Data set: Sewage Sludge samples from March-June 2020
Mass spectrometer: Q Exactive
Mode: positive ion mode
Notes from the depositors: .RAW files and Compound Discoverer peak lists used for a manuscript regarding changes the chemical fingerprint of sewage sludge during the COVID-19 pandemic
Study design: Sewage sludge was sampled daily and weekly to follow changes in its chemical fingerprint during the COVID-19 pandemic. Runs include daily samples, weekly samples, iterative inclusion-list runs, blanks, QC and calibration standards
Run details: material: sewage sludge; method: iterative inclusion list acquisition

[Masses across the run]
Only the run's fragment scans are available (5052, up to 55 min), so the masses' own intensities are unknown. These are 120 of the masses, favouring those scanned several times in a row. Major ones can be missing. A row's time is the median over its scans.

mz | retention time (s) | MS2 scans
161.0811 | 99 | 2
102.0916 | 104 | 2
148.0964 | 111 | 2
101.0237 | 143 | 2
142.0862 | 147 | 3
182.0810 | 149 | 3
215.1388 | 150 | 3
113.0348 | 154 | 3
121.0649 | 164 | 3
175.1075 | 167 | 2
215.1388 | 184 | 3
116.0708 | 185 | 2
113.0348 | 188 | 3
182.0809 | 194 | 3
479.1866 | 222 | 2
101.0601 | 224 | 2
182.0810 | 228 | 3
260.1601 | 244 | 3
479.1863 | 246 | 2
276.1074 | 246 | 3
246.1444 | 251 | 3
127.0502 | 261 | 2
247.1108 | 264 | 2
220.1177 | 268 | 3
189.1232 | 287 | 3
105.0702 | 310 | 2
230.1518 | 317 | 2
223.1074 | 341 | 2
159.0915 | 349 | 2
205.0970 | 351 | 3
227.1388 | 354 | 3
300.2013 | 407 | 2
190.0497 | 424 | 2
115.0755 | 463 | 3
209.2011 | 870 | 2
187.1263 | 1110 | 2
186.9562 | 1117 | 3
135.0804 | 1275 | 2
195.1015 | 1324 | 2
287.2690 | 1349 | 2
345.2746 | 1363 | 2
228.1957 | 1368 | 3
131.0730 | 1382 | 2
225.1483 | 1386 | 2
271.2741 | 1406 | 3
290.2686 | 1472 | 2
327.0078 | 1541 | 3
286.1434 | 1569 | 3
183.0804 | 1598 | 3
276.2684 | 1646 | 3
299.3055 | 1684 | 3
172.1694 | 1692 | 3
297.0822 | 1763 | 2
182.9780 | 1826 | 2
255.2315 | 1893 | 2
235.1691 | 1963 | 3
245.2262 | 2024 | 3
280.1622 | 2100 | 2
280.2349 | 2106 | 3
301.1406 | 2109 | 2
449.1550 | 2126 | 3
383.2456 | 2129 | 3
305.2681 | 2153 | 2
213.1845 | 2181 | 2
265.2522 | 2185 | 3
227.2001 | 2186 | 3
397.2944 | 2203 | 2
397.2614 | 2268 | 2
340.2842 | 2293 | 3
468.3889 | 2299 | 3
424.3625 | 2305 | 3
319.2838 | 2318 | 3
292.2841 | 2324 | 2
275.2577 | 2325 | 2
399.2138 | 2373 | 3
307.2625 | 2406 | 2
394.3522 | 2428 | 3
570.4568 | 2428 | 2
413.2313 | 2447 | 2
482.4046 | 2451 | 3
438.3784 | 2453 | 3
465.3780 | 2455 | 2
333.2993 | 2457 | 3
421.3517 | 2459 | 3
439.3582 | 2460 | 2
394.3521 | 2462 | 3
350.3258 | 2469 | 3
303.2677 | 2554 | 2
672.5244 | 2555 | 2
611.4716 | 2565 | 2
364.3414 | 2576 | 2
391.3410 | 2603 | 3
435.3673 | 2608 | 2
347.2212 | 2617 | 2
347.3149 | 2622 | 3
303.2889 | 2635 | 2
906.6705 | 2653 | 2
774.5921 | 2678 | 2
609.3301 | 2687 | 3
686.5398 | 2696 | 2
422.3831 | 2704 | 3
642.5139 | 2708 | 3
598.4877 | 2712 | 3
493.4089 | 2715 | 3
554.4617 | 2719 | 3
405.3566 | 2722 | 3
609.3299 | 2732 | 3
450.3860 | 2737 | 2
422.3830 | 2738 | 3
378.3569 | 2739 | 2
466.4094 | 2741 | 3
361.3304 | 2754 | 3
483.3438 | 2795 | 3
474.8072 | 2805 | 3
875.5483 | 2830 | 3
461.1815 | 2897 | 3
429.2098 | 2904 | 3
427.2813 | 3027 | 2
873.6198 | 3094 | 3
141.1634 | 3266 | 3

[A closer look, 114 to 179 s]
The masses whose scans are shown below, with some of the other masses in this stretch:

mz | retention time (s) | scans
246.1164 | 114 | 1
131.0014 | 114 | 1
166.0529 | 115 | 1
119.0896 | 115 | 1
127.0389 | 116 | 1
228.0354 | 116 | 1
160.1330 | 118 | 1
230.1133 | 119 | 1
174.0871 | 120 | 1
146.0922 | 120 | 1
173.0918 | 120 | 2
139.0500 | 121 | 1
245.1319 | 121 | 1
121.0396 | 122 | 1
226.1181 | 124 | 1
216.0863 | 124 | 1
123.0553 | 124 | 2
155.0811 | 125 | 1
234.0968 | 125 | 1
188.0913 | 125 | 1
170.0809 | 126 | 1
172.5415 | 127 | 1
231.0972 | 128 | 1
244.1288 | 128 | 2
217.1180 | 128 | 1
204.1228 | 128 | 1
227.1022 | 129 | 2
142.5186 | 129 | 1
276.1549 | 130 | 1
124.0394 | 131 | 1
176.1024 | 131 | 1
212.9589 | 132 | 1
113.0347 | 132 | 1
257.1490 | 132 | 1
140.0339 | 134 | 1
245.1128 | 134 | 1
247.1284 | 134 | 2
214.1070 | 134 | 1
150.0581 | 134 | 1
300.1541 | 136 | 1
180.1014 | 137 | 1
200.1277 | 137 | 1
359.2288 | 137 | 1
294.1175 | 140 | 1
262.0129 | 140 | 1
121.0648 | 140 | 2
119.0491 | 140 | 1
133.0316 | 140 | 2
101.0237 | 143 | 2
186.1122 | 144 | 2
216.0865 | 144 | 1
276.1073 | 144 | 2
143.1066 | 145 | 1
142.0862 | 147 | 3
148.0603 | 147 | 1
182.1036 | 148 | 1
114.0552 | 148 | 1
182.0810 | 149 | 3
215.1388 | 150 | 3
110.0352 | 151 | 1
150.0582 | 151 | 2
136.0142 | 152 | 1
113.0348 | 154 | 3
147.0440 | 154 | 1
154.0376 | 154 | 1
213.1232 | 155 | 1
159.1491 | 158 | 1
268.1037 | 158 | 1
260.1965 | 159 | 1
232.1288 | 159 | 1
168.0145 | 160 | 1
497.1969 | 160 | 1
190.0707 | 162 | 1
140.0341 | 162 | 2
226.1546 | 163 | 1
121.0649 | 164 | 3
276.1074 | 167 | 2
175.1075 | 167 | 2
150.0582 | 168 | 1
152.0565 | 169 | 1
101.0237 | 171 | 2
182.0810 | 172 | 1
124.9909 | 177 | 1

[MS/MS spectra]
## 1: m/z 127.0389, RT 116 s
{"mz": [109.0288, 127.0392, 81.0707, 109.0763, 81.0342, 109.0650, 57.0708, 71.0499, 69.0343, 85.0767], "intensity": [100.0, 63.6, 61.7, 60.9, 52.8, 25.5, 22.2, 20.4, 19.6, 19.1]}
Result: The ion is C6H7O3+.
Peak assignments:
  69.0343 = C4H5O+ (loss of C2H2O2)
  71.0499 = C4H7O+ (loss of C2O2)
  81.0342 = C5H5O+ (loss of CH2O2)
  109.0288 = C6H5O2+ (loss of H2O)
  127.0392 = C6H7O3+ (precursor)

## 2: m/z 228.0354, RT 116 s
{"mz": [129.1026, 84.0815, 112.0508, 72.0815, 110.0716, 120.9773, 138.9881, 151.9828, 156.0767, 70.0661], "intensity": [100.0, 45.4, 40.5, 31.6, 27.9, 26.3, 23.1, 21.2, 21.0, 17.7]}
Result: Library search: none. No formula scored well.

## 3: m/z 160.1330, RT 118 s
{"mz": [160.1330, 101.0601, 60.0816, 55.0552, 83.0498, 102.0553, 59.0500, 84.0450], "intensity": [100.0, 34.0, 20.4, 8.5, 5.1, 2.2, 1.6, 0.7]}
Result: The ion is C8H18NO2+.
Peak assignments:
  55.0552 = C4H7+ (loss of C4H11NO2)
  59.0500 = C3H7O+ (loss of C5H11NO)
  60.0816 = C3H10N+ (loss of C5H8O2)
  83.0498 = C5H7O+
  101.0601 = C5H9O2+ (loss of C3H9N)
  102.0553 = C4H8NO2+ (loss of C4H10)
  160.1330 = C8H18NO2+ (precursor)

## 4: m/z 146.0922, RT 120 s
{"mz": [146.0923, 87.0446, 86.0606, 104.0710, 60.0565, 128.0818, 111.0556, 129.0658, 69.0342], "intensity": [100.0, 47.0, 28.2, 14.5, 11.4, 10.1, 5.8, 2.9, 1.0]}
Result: [M+H]+ of 4-guanidinobutanoic acid (C5H11N3O2); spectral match. NC(N)=NCCCC(=O)O.
Peak assignments:
  69.0342 = C4H5O+ (loss of CH7N3O)
  86.0606 = C4H8NO+ (loss of CH4N2O)
  87.0446 = C4H7O2+ (piece *CCCC(=O)O)
  104.0710 = C4H10NO2+ (loss of CH2N2)
  111.0556 = C5H7N2O+ (loss of H2O + NH3)
  128.0818 = C5H10N3O+ (loss of H2O)
  129.0658 = C5H9N2O2+ (loss of NH3)
  146.0923 = C5H12N3O2+ (precursor)

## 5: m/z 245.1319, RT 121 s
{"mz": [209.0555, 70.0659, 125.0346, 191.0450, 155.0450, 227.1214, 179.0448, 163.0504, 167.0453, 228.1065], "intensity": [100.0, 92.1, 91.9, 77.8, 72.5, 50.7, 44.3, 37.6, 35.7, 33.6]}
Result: The ion is C10H18N3O4+. What was isolated is the M+1 isotope of that ion.

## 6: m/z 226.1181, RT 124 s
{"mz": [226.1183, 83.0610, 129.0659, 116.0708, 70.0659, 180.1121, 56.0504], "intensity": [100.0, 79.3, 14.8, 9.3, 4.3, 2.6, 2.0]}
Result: The ion is C10H16N3O3+.
Peak assignments:
  70.0659 = C4H8N+ (loss of C6H8N2O3)
  83.0610 = C4H7N2+ (loss of C6H9NO3)
  116.0708 = C5H10NO2+ (loss of C5H6N2O)
  129.0659 = C5H9N2O2+ (loss of C5H7NO)
  226.1183 = C10H16N3O3+ (precursor)

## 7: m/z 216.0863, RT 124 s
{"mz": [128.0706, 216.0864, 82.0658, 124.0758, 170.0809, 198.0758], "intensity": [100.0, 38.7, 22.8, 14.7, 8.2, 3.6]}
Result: The ion is C9H14NO5+.
Peak assignments:
  82.0658 = C5H8N+ (loss of C4H6O5)
  124.0758 = C7H10NO+ (loss of C2H4O4)
  128.0706 = C6H10NO2+ (loss of C3H4O3)
  170.0809 = C8H12NO3+ (loss of CH2O2)
  216.0864 = C9H14NO5+ (precursor)

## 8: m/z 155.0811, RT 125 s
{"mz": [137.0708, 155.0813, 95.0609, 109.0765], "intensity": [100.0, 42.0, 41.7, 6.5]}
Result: Ion C7H11N2O2+, likely [M+H]+ of C7H10N2O2; structure open.
Peak assignments:
  95.0609 = C5H7N2+ (loss of C2H4O2)
  109.0765 = C6H9N2+ (loss of CH2O2)
  137.0708 = C7H9N2O+ (loss of H2O)
  155.0813 = C7H11N2O2+ (precursor)

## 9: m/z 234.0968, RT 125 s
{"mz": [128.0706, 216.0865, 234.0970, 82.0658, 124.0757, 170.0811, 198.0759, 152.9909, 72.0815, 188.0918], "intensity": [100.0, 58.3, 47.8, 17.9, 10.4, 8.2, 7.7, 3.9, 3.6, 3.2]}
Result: Ion C9H16NO6+, likely [M+H]+ of C9H15NO6; structure open.
Possible structures for C9H15NO6 [M+H]+ (probability):
  0.35 2-[(1-carboxy-2-methylpropyl)amino]butanedioic acid, CC(C)C(NC(CC(=O)O)C(=O)O)C(=O)O
  0.08 2-[[(1S)-1-carboxyethyl]amino]hexanedioic acid, CC(NC(CCCC(=O)O)C(=O)O)C(=O)O
  0.57 none of these
Peak assignments:
  82.0658 = C5H8N+ (loss of C4H8O6)
  124.0757 = C7H10NO+ (loss of C2H6O5)
  128.0706 = C6H10NO2+ (loss of C3H6O4)
  170.0811 = C8H12NO3+ (loss of CH2O2 + H2O)
  198.0759 = C9H12NO4+ (loss of 2 H2O)
  216.0865 = C9H14NO5+ (loss of H2O)
  234.0970 = C9H16NO6+ (precursor)

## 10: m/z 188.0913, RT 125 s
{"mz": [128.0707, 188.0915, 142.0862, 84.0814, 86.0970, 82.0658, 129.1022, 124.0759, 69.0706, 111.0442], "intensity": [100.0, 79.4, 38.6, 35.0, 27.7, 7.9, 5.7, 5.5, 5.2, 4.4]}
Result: The ion is C8H14NO4+.
Peak assignments:
  69.0706 = C5H9+ (loss of C3H5NO4)
  82.0658 = C5H8N+ (loss of C3H6O4)
  84.0814 = C5H10N+ (loss of C3H4O4)
  86.0970 = C5H12N+ (loss of C3H2O4)
  111.0442 = C6H7O2+ (loss of C2H7NO2)
  124.0759 = C7H10NO+ (loss of CH2O2 + H2O)
  128.0707 = C6H10NO2+ (loss of C2H4O2)
  142.0862 = C7H12NO2+ (loss of CH2O2)
  188.0915 = C8H14NO4+ (precursor)

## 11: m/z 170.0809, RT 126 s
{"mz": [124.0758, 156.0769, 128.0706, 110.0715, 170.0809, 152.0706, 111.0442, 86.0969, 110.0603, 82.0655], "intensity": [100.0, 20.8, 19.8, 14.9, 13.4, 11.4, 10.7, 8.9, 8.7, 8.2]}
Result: Ion C8H12NO3+, likely [M+H]+ of C8H11NO3; structure open.
Peak assignments:
  82.0655 = C5H8N+ (loss of C3H4O3)
  86.0969 = C5H12N+ (loss of C3O3)
  110.0603 = C6H8NO+ (loss of C2H4O2)
  111.0442 = C6H7O2+ (loss of C2H5NO)
  124.0758 = C7H10NO+ (loss of CH2O2)
  128.0706 = C6H10NO2+ (loss of C2H2O)
  152.0706 = C8H10NO2+ (loss of H2O)
  170.0809 = C8H12NO3+ (precursor)

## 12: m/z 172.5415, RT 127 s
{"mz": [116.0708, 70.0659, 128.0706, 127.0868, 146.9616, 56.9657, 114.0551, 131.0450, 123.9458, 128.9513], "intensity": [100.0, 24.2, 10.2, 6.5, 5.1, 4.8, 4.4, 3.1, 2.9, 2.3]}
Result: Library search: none. No formula scored well.

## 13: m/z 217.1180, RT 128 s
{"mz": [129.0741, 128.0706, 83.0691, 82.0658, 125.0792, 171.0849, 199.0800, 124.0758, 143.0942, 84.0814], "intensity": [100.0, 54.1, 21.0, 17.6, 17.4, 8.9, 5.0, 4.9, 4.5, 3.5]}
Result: The ion is C9H17N2O4+. This scan alone may not settle the call.

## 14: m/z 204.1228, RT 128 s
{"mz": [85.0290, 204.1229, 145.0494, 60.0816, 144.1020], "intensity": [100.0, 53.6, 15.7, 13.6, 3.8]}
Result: The ion is C9H18NO4+.
Peak assignments:
  60.0816 = C3H10N+ (loss of C6H8O4)
  85.0290 = C4H5O2+ (loss of C5H13NO2)
  145.0494 = C6H9O4+ (loss of C3H9N)
  204.1229 = C9H18NO4+ (precursor)

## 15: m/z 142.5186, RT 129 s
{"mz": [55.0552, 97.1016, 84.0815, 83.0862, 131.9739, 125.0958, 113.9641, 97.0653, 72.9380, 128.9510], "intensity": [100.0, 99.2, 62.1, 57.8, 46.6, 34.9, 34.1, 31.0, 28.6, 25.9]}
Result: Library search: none. No formula scored well.

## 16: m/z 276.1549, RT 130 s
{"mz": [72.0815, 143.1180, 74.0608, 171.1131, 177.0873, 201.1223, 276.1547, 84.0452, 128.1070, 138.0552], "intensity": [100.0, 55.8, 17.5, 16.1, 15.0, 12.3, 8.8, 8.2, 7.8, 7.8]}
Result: Ion C11H22N3O5+, likely [M+H]+ of C11H21N3O5; structure open.
Possible structures for C11H21N3O5 [M+H]+ (probability):
  0.44 Val-Thr-Gly, CC(C)C(N)C(=O)NC(C(=O)NCC(=O)O)C(C)O
  0.56 none of these
Peak assignments:
  72.0815 = C4H10N+
  74.0608 = C3H8NO+
  84.0452 = C4H6NO+ (loss of C7H16N2O4)
  128.1070 = C7H14NO+ (loss of C4H8N2O4)
  138.0552 = C7H8NO2+
  143.1180 = C7H15N2O+ (loss of C4H7NO4)
  171.1131 = C8H15N2O2+ (loss of C3H7NO3)
  177.0873 = C6H13N2O4+ (loss of C5H9NO)
  276.1547 = C11H22N3O5+ (precursor)

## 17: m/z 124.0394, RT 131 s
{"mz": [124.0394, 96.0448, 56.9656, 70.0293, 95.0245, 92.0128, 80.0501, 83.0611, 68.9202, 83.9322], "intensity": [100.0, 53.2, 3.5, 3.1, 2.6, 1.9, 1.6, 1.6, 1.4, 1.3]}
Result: Ion C6H6NO2+, likely [M+H]+ of C6H5NO2; structure open.
Possible structures for C6H5NO2 [M+H]+ (probability):
  0.46 Isonicotinic acid, O=C(O)c1ccncc1
  0.54 none of these
Peak assignments:
  70.0293 = C3H4NO+ (loss of C3H2O)
  96.0448 = C5H6NO+ (loss of CO)
  124.0394 = C6H6NO2+ (precursor)

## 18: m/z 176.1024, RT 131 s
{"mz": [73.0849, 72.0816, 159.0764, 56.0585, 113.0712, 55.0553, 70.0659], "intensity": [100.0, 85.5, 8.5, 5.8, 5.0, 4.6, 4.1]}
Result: Ion formula probably C6H14N3O3+. This scan alone may not settle the call. Some main peaks are unassigned, so the spectrum may be mixed.

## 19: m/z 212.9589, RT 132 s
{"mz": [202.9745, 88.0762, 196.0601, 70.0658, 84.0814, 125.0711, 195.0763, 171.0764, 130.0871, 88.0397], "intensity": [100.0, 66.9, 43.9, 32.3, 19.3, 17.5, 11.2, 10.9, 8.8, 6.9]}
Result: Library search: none. No formula scored well.

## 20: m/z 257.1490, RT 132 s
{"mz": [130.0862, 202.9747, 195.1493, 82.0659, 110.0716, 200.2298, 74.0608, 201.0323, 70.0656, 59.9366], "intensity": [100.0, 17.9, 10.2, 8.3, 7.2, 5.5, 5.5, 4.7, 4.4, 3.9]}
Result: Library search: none. Ranked ion formulas (unconfirmed): C12H21N2O4+, score 0.47. Small ions: 130.0862 C6H12NO2+, 110.0716 C5H8N3+, 82.0659 C5H8N+.

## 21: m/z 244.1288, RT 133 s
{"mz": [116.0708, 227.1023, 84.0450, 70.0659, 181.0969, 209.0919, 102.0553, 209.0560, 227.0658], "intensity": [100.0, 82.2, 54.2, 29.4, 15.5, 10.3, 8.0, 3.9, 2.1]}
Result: The ion is C10H18N3O4+.
Possible structures (probability):
  0.18 glutaminylproline, NC(=O)CCC(N)C(=O)N1CCCC1C(=O)O as [M+H]+
  0.09 PyroGlu-Pro, O=C1CCC(C(=O)N2CCCC2C(=O)O)N1 as [M+NH4]+
  0.73 none of these
Peak assignments:
  70.0659 = C4H8N+ (loss of C6H10N2O4)
  84.0450 = C4H6NO+ (loss of C6H12N2O3)
  102.0553 = C4H8NO2+ (loss of C6H10N2O2)
  116.0708 = C5H10NO2+ (loss of C5H8N2O2)
  181.0969 = C9H13N2O2+ (loss of CH5NO2)
  209.0919 = C10H13N2O3+ (loss of H2O + NH3)

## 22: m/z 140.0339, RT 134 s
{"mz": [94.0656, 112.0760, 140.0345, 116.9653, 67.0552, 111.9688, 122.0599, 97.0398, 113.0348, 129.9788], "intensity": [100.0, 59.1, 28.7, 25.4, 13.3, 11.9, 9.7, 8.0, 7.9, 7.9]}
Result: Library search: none. No formula scored well.

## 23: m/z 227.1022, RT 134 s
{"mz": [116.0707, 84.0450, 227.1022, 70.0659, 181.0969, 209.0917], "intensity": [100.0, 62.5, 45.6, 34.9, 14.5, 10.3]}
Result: [M+H]+ of PyroGlu-Pro (C10H14N2O4); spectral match. O=C1CCC(C(=O)N2CCCC2C(=O)O)N1.
Peak assignments:
  70.0659 = C4H8N+ pyrrolinium (proline/pyrrolidine immonium)
  84.0450 = C4H6NO+ (piece *C1CCC(=O)N1)
  116.0707 = C5H10NO2+ (loss of C5H5NO2)
  181.0969 = C9H13N2O2+ (loss of CH2O2)
  227.1022 = C10H15N2O4+ (precursor)

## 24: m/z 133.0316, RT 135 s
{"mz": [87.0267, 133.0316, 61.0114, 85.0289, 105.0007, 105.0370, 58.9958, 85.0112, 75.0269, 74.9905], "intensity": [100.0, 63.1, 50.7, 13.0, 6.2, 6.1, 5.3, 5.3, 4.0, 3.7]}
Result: Ion C5H9O2S+, likely [M+H]+ of C5H8O2S; structure open. Likely class: Lactones.
Possible structures for C5H8O2S [M+H]+ (probability):
  0.42 3-methylsulfanyloxolan-2-one, CSC1CCOC1=O
  0.58 none of these
Peak assignments:
  58.9958 = C2H3S+ (loss of C3H6O2)
  61.0114 = C2H5S+ (loss of C3H4O2)
  85.0112 = C4H5S+ (loss of CH4O2)
  85.0289 = C4H5O2+ (loss of CH4S)
  87.0267 = C4H7S+ (loss of CH2O2)
  105.0007 = C3H5O2S+ (loss of C2H4)
  105.0370 = C4H9OS+ (loss of CO)
  133.0316 = C5H9O2S+ (precursor)

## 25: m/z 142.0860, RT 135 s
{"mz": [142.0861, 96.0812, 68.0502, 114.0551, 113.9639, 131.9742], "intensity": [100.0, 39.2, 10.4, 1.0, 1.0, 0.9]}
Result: The ion is C7H12NO2+.
Peak assignments:
  68.0502 = C4H6N+ (loss of C3H6O2)
  96.0812 = C6H10N+ (loss of CH2O2)
  142.0861 = C7H12NO2+ (precursor)

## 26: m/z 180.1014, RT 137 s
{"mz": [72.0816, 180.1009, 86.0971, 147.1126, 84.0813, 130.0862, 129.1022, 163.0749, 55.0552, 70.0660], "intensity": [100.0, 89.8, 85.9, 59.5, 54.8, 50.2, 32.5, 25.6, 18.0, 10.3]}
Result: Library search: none. No formula scored well. Precursor loses NH3 to 163.0749. Small ions: 86.0971 C5H12N+, 84.0813 C5H10N+. Often a marker: 86.0971 (leucine or isoleucine immonium), 84.0813 (lysine or pipecolate immonium); isomers are possible.

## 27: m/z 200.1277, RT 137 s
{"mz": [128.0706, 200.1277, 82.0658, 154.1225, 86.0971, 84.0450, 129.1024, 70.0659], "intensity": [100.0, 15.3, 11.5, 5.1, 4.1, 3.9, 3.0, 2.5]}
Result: Ion C10H18NO3+, likely [M+H]+ of C10H17NO3; structure open.
Possible structures for C10H17NO3 [M+H]+ (probability):
  0.14 CCC(=O)CC1CCCC(C(=O)O)N1 (in silico)
  0.86 none of these
Peak assignments:
  82.0658 = C5H8N+ (loss of C5H10O3)
  86.0971 = C5H12N+ (loss of C5H6O3)
  128.0706 = C6H10NO2+ (loss of C4H8O)
  154.1225 = C9H16NO+ (loss of CH2O2)
  200.1277 = C10H18NO3+ (precursor)

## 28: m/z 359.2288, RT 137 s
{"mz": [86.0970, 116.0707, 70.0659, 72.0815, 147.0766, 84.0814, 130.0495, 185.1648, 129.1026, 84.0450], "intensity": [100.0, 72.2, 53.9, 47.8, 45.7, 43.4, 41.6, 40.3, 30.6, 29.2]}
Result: Ion formula probably C16H31N4O5+.
Possible structures for C16H30N4O5 [M+H]+ (probability):
  0.16 Val-Ile-Gln, CCC(C)C(NC(=O)C(N)C(C)C)C(=O)NC(CCC(N)=O)C(=O)O
  0.13 Leu-Val-Gln, CC(C)CC(N)C(=O)NC(C(=O)NC(CCC(N)=O)C(=O)O)C(C)C
  0.10 Ile-Val-Gln, CCC(C)C(N)C(=O)NC(C(=O)NC(CCC(N)=O)C(=O)O)C(C)C
  0.61 none of these
Peak assignments:
  70.0659 = C4H8N+
  72.0815 = C4H10N+
  84.0450 = C4H6NO+
  84.0814 = C5H10N+
  86.0970 = C5H12N+
  116.0707 = C5H10NO2+
  129.1026 = C6H13N2O+
  130.0495 = C5H8NO3+
  147.0766 = C5H11N2O3+
  185.1648 = C10H21N2O+ (loss of C6H10N2O4)

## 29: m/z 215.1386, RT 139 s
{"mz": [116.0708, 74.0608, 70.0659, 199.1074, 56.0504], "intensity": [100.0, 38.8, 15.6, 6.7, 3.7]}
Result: Ion C10H19N2O3+, likely [M+H]+ of C10H18N2O3; structure open.
Peak assignments:
  70.0659 = C4H8N+ (loss of C6H11NO3)
  74.0608 = C3H8NO+ (loss of C7H11NO2)
  116.0708 = C5H10NO2+ (loss of C5H9NO)
  199.1074 = C9H15N2O3+ (loss of CH4)

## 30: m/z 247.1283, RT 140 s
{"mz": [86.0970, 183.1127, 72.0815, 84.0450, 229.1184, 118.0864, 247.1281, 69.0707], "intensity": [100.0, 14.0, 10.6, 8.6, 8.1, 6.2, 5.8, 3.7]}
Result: Ion C10H19N2O5+, likely [M+H]+ of C10H18N2O5; structure open.
Possible structures for C10H18N2O5 [M+H]+ (probability):
  0.14 Ile-Asp, CCC(C)C(N)C(=O)NC(CC(=O)O)C(=O)O
  0.12 Leu-Asp, CC(C)CC(N)C(=O)NC(CC(=O)O)C(=O)O
  0.03 Asp-Ile, CCC(C)C(NC(=O)C(N)CC(=O)O)C(=O)O
  0.71 none of these
Peak assignments:
  72.0815 = C4H10N+ (loss of C6H9NO5)
  84.0450 = C4H6NO+ (loss of C6H13NO4)
  86.0970 = C5H12N+ (loss of C5H7NO5)
  118.0864 = C5H12NO2+ (loss of C5H7NO3)
  183.1127 = C9H15N2O2+ (loss of CH2O2 + H2O)
  229.1184 = C10H17N2O4+ (loss of H2O)
  247.1281 = C10H19N2O5+ (precursor)

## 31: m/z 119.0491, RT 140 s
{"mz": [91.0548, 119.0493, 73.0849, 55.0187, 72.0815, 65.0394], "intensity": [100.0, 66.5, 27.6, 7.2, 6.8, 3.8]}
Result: The ion is C8H7O+. May be an in-source fragment.
Peak assignments:
  55.0187 = C3H3O+ (loss of C5H4)
  91.0548 = C7H7+ (loss of CO)
  119.0493 = C8H7O+ (precursor)

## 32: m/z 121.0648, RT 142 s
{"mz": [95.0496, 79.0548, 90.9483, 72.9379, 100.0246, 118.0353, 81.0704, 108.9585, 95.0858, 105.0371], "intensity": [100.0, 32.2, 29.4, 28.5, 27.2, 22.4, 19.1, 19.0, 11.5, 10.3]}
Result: The ion is C8H9O+. This scan alone may not settle the call.
Peak assignments:
  79.0548 = C6H7+ (loss of C2H2O)
  95.0496 = C6H7O+ (loss of C2H2)

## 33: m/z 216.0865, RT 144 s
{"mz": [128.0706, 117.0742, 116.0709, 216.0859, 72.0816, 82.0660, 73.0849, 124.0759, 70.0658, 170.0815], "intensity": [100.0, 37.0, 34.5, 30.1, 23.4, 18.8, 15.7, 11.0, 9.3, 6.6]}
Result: Ion C9H14NO5+, likely [M+H]+ of C9H13NO5; structure open.
Possible structures for C9H13NO5 [M+H]+ (probability):
  0.18 O=C(O)C(=O)CCN1CCCC1C(=O)O (in silico)
  0.07 Succinyl-L-proline, O=C(O)CCC(=O)N1CCCC1C(=O)O
  0.75 none of these
Peak assignments:
  70.0658 = C4H8N+ (loss of C5H6O5)
  72.0816 = C4H10N+ (loss of C5H4O5)
  82.0660 = C5H8N+ (loss of C4H6O5)
  116.0709 = C5H10NO2+ (loss of C4H4O3)
  124.0759 = C7H10NO+ (loss of C2H4O4)
  128.0706 = C6H10NO2+ (loss of C3H4O3)
  170.0815 = C8H12NO3+ (loss of CH2O2)
  216.0859 = C9H14NO5+ (precursor)

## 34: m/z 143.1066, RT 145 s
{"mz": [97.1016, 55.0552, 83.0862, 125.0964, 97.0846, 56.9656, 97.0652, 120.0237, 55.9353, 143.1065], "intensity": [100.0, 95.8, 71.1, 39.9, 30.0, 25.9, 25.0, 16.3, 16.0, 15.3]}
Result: [M+H]+ of C8H14O2; a weak lead is gamma-Octanolactone, CCCCC1CCC(=O)O1 or something close to it.
Possible structures for C8H14O2 [M+H]+ (probability):
  0.49 gamma-Octanolactone, CCCCC1CCC(=O)O1
  0.17 CCCC1CCCC(=O)O1
  0.34 none of these
Peak assignments:
  55.0552 = C4H7+ (loss of C4H8O2)
  83.0862 = C6H11+ (loss of C2H4O2)
  97.0652 = C6H9O+ (loss of C2H6O)
  97.1016 = C7H13+ (loss of CH2O2)
  125.0964 = C8H13O+ (loss of H2O)
  143.1065 = C8H15O2+ (precursor)

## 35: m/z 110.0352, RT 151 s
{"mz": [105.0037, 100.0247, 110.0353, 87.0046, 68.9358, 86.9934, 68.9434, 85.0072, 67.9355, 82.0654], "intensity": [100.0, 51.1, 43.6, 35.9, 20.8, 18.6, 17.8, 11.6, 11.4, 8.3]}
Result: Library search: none. No formula scored well.

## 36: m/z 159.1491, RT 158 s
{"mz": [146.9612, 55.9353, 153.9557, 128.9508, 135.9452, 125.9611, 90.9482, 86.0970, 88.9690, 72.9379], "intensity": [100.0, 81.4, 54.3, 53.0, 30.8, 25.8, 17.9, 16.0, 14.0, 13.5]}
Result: Likely C3:0 Cadaverine, CCC(=O)NCCCCCN (C8H18N2O, [M+H]+). Some main peaks are unassigned, so the spectrum may be mixed.

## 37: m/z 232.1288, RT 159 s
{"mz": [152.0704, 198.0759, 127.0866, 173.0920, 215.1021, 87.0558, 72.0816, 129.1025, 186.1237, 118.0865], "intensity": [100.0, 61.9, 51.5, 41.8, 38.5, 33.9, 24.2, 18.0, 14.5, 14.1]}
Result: Ion C9H18N3O4+, likely [M+H]+ of C9H17N3O4; structure open.
Possible structures for C9H17N3O4 [M+H]+ (probability):
  0.32 Asn-Val, CC(C)C(NC(=O)C(N)CC(N)=O)C(=O)O
  0.68 none of these
Peak assignments:
  72.0816 = C4H10N+ (loss of C5H8N2O4)
  87.0558 = C3H7N2O+ (loss of C6H11NO3)
  118.0865 = C5H12NO2+ (loss of C4H6N2O2)
  127.0866 = C6H11N2O+ (loss of C3H7NO3)
  129.1025 = C6H13N2O+ (loss of C3H5NO3)
  152.0704 = C8H10NO2+
  173.0920 = C7H13N2O3+ (loss of C2H5NO)
  186.1237 = C8H16N3O2+ (loss of CH2O2)

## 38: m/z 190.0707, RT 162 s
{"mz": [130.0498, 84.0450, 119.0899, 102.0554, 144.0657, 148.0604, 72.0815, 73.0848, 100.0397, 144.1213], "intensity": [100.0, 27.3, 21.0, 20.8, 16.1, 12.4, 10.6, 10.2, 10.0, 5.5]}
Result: Ion C7H12NO5+, likely [M+H]+ of C7H11NO5; structure open.
Possible structures for C7H11NO5 [M+H]+ (probability):
  0.25 N-acetyl-dl-glutamic acid, CC(=O)NC(CCC(=O)O)C(=O)O
  0.75 none of these
Peak assignments:
  72.0815 = C4H10N+ (loss of C3H2O5)
  84.0450 = C4H6NO+ (loss of C3H6O4)
  100.0397 = C4H6NO2+ (loss of C3H6O3)
  102.0554 = C4H8NO2+ (loss of C3H4O3)
  130.0498 = C5H8NO3+ (loss of C2H4O2)
  144.0657 = C6H10NO3+ (loss of CH2O2)
  148.0604 = C5H10NO4+ (loss of C2H2O)

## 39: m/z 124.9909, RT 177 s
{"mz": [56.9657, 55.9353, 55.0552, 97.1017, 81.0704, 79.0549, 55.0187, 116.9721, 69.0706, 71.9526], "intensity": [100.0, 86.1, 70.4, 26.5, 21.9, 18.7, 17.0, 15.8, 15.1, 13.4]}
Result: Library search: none. No formula scored well.

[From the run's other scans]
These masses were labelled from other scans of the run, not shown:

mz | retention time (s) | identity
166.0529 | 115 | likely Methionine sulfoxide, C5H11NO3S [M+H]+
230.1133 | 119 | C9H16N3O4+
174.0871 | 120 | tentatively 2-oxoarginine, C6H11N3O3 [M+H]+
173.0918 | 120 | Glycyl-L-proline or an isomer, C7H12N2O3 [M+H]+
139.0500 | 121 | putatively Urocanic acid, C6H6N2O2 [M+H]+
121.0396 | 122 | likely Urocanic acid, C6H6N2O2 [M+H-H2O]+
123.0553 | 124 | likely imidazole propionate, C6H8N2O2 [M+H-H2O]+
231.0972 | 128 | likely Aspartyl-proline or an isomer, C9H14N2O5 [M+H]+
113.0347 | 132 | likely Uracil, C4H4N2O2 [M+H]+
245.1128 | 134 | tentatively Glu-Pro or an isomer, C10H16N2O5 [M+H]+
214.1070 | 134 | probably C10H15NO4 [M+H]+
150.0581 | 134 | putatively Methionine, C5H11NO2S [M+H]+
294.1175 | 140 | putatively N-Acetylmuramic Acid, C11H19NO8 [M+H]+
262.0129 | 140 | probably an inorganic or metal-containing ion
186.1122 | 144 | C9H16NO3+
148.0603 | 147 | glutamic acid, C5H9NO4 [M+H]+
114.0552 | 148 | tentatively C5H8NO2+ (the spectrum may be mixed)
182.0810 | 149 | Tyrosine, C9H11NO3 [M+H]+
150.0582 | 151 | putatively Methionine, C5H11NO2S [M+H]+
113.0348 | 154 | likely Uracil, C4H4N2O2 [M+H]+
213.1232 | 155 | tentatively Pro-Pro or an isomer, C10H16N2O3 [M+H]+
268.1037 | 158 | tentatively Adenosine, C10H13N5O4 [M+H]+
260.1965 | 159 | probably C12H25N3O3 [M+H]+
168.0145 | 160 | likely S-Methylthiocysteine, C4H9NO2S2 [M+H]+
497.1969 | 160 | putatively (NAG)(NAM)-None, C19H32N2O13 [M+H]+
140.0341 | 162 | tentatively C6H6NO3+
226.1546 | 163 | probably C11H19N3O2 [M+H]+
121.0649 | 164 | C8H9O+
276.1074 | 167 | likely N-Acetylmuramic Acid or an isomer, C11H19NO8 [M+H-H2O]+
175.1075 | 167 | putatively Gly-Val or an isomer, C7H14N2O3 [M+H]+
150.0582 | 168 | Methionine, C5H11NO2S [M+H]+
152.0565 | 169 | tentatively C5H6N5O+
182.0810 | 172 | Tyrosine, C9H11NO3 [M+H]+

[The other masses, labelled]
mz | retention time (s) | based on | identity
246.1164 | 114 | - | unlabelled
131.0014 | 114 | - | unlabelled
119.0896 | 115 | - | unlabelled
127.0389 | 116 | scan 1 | C6H7O3+
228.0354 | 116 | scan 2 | unlabelled
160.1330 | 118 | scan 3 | C8H18NO2+
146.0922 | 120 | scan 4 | putatively 4-guanidinobutanoic acid, C5H11N3O2 [M+H]+
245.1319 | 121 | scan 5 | perhaps an isotope peak of C10H18N3O4+
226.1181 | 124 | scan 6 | C10H16N3O3+
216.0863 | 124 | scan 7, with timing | probably [M+H-H2O]+ of the molecule that gives 234.0968 (C9H15NO6)
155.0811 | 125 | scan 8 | probably C7H10N2O2 [M+H]+
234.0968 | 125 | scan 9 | probably C9H15NO6 [M+H]+
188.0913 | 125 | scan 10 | C8H14NO4+
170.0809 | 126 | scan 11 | probably C8H11NO3 [M+H]+
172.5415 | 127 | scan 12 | unlabelled
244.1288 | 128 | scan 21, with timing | probably [M+NH4]+ of the molecule that gives 227.1022 (putatively PyroGlu-Pro)
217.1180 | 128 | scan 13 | probably C9H17N2O4+
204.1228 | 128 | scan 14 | C9H18NO4+
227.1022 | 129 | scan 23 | putatively PyroGlu-Pro, C10H14N2O4 [M+H]+
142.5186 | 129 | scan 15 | unlabelled
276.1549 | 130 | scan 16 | probably C11H21N3O5 [M+H]+
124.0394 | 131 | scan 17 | probably C6H5NO2 [M+H]+
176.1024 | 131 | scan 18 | tentatively C6H14N3O3+ (the spectrum may be mixed)
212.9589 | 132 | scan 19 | unlabelled
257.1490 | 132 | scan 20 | unlabelled
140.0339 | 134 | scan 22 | unlabelled
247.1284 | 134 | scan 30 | probably C10H18N2O5 [M+H]+
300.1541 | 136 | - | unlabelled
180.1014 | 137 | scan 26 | unlabelled
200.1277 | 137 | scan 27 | probably C10H17NO3 [M+H]+
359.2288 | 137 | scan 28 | tentatively C16H31N4O5+
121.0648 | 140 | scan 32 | probably C8H9O+
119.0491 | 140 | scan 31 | C8H7O+
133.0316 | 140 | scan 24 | probably C5H8O2S [M+H]+
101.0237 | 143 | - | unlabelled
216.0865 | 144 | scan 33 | probably C9H13NO5 [M+H]+
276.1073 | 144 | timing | probably [M+H-H2O]+ of the molecule that gives 294.1175 (putatively N-Acetylmuramic Acid)
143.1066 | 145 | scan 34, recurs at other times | tentatively gamma-Octanolactone or an isomer, C8H14O2 [M+H]+ (perhaps background, or a peak's tail)
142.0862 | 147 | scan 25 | C7H12NO2+
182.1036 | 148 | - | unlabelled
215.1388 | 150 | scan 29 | probably C10H18N2O3 [M+H]+
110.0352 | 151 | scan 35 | unlabelled
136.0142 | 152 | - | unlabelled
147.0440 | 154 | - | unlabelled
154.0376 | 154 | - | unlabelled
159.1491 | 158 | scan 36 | likely C3:0 Cadaverine, C8H18N2O [M+H]+ (the spectrum may be mixed)
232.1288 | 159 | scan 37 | probably C9H17N3O4 [M+H]+
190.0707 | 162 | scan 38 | probably C7H11NO5 [M+H]+
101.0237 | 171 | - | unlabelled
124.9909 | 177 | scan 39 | unlabelled

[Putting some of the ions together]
- At 125 s, 2 masses probably come from one molecule, C9H15NO6: 234.0968 [M+H]+ and 216.0863 [M+H-H2O]+.
- At 129 s, 2 masses probably come from one molecule, putatively PyroGlu-Pro (C10H14N2O4): 227.1022 [M+H]+ and 244.1288 [M+NH4]+.
- At 140 s, 2 masses probably come from one molecule, putatively N-Acetylmuramic Acid (C11H19NO8): 294.1175 [M+H]+ and 276.1073 [M+H-H2O]+.